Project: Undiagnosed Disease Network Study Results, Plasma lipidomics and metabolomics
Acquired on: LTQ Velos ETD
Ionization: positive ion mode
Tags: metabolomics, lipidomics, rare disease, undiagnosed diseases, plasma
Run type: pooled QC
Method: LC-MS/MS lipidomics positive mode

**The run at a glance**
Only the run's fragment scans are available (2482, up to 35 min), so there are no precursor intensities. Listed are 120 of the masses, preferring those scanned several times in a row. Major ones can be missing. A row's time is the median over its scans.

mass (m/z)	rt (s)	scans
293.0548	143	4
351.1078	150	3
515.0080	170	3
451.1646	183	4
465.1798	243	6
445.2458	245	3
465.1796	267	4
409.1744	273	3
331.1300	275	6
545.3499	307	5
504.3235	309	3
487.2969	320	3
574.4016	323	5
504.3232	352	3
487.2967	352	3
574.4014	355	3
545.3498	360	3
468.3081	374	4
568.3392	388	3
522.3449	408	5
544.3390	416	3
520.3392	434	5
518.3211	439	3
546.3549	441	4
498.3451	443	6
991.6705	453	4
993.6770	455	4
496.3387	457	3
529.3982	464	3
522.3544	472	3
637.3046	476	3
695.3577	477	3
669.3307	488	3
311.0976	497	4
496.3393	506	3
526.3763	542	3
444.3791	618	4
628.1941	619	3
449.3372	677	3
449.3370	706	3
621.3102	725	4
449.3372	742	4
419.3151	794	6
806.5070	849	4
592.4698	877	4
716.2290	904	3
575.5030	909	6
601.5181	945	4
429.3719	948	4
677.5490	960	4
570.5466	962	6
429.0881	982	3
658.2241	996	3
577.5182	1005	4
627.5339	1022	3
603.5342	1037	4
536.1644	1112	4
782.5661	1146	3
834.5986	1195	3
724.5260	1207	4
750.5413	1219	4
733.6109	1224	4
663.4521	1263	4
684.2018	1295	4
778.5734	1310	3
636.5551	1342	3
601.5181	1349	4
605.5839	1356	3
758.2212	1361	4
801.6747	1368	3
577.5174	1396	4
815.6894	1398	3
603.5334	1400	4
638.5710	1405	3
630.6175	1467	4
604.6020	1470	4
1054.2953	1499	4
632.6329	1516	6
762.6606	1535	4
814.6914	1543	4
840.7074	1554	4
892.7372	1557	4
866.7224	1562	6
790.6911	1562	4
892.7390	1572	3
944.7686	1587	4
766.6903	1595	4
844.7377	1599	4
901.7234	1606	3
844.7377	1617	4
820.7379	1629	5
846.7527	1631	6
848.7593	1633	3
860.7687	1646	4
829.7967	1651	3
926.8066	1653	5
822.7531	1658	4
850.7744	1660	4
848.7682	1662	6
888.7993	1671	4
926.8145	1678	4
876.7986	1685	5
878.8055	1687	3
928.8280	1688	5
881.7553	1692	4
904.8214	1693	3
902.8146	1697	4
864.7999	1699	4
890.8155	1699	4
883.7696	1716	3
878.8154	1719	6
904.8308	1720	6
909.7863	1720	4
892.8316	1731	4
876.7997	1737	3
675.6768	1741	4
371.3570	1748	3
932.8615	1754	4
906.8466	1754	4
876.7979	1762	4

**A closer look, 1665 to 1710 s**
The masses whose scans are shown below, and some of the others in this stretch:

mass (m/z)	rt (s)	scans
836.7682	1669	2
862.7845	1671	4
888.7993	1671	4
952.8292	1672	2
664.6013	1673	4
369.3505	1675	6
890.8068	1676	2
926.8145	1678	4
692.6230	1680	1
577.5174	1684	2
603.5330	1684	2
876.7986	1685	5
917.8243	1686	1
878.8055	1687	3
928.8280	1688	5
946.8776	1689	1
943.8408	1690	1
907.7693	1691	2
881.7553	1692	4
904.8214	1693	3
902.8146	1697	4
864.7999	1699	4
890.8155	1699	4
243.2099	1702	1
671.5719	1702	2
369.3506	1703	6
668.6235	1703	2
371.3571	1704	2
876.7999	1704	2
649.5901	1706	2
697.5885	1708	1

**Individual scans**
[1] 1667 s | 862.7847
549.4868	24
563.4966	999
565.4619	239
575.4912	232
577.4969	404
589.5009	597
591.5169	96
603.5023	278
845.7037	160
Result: The ion is C54H104NO6+. Much of the strong signal is not assigned to this ion.

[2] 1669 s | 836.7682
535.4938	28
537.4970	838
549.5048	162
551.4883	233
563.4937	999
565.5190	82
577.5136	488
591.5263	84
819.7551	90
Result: The ion is C52H102NO6+. A better scan would help confirm this.

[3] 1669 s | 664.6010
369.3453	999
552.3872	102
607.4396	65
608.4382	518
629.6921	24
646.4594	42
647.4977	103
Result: Tentative composition C45H78NO2+. Much of the strong signal is not assigned to this ion.

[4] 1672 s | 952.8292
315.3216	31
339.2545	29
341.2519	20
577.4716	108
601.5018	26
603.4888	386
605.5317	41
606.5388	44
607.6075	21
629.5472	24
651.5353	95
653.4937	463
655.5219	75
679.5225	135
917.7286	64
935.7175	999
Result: Tentative composition C61H110NO6+. A better scan would help confirm this. Much of the strong signal is not assigned to this ion.

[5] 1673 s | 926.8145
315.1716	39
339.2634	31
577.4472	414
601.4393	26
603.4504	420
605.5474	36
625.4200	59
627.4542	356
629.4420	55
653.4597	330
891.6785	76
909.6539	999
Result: The ion is C59H108NO6+. A better scan would help confirm this. Much of the strong signal is not assigned to this ion.

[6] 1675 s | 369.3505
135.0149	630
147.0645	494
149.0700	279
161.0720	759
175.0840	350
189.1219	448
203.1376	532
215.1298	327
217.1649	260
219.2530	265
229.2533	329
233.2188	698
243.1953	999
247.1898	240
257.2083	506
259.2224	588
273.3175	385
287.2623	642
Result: Tentative composition C27H45+. A better scan would help confirm this. Much of the strong signal is not assigned to this ion.

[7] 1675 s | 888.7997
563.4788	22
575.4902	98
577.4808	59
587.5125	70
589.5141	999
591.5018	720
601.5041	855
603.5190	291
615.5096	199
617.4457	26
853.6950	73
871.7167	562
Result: The ion is C56H106NO6+.

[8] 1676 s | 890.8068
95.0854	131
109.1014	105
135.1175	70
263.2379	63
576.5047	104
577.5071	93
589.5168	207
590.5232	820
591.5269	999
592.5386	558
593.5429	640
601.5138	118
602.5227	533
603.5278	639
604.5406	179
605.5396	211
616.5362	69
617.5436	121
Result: Tentative composition C56H106NO6+. The selected precursor is its M+2 isotope peak.

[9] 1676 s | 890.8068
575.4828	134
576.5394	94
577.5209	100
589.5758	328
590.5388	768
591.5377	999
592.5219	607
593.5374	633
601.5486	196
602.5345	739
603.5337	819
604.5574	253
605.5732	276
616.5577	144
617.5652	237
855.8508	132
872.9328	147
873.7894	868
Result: Tentative composition C56H106NO6+. The selected precursor is its M+2 isotope peak.

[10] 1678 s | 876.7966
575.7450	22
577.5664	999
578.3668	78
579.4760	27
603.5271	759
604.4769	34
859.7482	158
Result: The ion is C55H106NO6+. A better scan would help confirm this.

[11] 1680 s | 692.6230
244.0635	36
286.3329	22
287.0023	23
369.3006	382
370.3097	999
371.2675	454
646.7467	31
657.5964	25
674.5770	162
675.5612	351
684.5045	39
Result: Tentative composition C47H80NO2+. The selected precursor is its M+2 isotope peak.

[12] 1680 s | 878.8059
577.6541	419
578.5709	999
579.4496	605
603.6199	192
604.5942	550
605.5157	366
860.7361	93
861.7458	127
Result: Tentative composition C55H106NO6+. The selected precursor is its M+2 isotope peak.

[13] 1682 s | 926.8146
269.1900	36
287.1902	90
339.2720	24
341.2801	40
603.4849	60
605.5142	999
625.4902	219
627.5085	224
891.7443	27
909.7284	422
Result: Tentative composition C59H108NO6+.
Peak assignments:
- m/z 605.5142 C38H69O5+

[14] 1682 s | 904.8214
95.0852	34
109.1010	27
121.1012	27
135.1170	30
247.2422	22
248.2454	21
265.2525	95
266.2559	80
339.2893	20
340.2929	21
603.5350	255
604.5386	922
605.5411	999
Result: The ion is C57H108NO6+. The selected precursor is its M+2 isotope peak.

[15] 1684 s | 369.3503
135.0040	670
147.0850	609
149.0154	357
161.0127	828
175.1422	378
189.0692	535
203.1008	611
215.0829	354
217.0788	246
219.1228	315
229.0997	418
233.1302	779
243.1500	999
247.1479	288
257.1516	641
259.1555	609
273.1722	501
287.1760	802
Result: The ion is C27H45+. A better scan would help confirm this. Much of the strong signal is not assigned to this ion.

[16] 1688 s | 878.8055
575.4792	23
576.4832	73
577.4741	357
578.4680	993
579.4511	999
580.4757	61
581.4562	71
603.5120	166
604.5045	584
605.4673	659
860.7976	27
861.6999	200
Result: Tentative composition C55H106NO6+. The selected precursor is its M+2 isotope peak.

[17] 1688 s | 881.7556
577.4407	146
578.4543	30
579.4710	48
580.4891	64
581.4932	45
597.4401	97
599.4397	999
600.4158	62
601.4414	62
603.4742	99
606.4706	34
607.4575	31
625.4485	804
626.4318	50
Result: The ion is C55H102NaO6+. A better scan would help confirm this. Much of the strong signal is not assigned to this ion.

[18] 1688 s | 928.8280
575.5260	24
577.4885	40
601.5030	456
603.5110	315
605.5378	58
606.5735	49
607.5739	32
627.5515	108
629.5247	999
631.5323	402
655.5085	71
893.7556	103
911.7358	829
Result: The ion is C59H110NO6+. A better scan would help confirm this. Much of the strong signal is not assigned to this ion.

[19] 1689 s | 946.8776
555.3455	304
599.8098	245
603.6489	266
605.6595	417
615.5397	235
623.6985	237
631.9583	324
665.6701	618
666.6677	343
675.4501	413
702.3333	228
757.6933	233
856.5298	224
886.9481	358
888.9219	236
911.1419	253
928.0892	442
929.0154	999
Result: Tentative composition C60H116NO6+.

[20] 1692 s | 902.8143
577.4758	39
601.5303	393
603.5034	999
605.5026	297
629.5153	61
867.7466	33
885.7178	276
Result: Tentative composition C57H108NO6+.

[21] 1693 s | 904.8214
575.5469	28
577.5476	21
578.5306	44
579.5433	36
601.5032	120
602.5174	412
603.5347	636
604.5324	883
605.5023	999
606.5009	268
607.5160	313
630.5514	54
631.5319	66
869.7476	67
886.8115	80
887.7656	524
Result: Tentative composition C57H108NO6+. The selected precursor is its M+2 isotope peak.

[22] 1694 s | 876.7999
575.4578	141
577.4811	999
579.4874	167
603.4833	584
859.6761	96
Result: Tentative composition C55H106NO6+.
Peak assignments:
- m/z 577.4811 C36H65O5+

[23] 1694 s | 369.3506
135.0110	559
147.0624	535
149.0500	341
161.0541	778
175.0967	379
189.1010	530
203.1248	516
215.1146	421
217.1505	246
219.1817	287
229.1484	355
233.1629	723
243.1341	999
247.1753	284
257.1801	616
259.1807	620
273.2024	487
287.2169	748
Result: The ion is C27H45+. A better scan would help confirm this. Much of the strong signal is not assigned to this ion.

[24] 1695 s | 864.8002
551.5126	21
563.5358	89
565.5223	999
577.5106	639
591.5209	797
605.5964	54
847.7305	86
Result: The ion is C54H106NO6+. A better scan would help confirm this.

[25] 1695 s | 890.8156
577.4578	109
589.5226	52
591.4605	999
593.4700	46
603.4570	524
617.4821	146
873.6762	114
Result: The ion is C56H108NO6+. A better scan would help confirm this. Much of the strong signal is not assigned to this ion.

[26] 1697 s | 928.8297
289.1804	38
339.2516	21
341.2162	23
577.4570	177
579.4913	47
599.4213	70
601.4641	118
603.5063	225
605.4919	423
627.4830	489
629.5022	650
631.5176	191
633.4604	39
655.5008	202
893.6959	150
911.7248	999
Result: Tentative composition C59H110NO6+. Much of the strong signal is not assigned to this ion.

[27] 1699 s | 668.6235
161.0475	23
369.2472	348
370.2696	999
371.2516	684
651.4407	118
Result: Tentative composition C45H80NO2+. The selected precursor is its M+2 isotope peak.

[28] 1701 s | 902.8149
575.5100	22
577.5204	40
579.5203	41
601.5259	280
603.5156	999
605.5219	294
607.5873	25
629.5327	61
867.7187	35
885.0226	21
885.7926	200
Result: The ion is C57H108NO6+. A better scan would help confirm this. Much of the strong signal is not assigned to this ion.

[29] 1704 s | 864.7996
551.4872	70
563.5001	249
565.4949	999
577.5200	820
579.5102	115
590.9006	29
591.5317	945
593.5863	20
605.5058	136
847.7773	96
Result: Tentative composition C54H106NO6+. A better scan would help confirm this.

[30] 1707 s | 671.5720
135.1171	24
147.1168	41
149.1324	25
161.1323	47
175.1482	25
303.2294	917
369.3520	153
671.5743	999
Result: A weak lead: CE 18:2, C45H76O2, [M+Na]+.
Peak assignments:
- m/z 671.5743 C45H76NaO2+ precursor
- m/z 369.3520 C27H45+
- m/z 303.2294 C18H32NaO2+
- m/z 161.1323 C12H17+
- m/z 147.1168 C11H15+

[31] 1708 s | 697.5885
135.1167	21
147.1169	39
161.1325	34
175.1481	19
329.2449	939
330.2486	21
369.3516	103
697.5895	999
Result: Likely formula C47H78O2 ([M+Na]+, ion C47H78NaO2+). Likely class: Steroids and steroid derivatives.
Peak assignments:
- m/z 697.5895 C47H78NaO2+ precursor
- m/z 369.3516 C27H45+
- m/z 329.2449 C20H34NaO2+
- m/z 147.1169 C11H15+

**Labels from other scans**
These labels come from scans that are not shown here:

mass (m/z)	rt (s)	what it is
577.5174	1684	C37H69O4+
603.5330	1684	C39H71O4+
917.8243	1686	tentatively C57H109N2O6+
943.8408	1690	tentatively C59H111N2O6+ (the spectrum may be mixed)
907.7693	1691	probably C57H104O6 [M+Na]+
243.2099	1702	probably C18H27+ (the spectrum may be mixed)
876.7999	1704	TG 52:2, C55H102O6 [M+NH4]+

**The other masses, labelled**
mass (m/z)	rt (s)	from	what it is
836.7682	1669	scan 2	probably C52H102NO6+
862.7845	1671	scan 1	probably C54H104NO6+ (the spectrum may be mixed)
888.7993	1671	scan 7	probably C56H106NO6+
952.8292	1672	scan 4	tentatively C61H110NO6+ (the spectrum may be mixed)
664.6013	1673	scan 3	tentatively C45H78NO2+ (the spectrum may be mixed)
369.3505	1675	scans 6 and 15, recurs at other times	tentatively C27H45+ (the spectrum may be mixed) (perhaps background, or a peak's tail)
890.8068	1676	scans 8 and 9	perhaps an isotope peak of C56H106NO6+
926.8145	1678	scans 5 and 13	probably C59H108NO6+ (the spectrum may be mixed)
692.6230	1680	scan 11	perhaps an isotope peak of C47H80NO2+
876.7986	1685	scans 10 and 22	probably C55H106NO6+
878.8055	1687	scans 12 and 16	perhaps an isotope peak of C55H106NO6+
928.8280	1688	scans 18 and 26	probably C59H110NO6+ (the spectrum may be mixed)
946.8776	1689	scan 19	tentatively C60H116NO6+
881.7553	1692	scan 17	probably C55H102NaO6+ (the spectrum may be mixed)
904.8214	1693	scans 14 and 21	perhaps an isotope peak of C57H108NO6+
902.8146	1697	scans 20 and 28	tentatively C57H108NO6+
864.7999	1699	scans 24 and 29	probably C54H106NO6+
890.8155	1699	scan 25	probably C56H108NO6+ (the spectrum may be mixed)
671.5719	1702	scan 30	tentatively CE 18:2, C45H76O2 [M+Na]+
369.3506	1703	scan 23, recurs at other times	probably C27H45+ (the spectrum may be mixed) (perhaps background, or a peak's tail)
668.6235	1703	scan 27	perhaps an isotope peak of C45H80NO2+
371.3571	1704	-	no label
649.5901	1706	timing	probably [M+H]+ of the molecule that gives 671.5719 (tentatively CE 18:2)
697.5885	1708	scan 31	probably C47H78O2 [M+Na]+

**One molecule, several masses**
- At 1702 s, 2 masses probably come from one molecule, tentatively CE 18:2 (C45H76O2): 671.5719 [M+Na]+ and 649.5901 [M+H]+.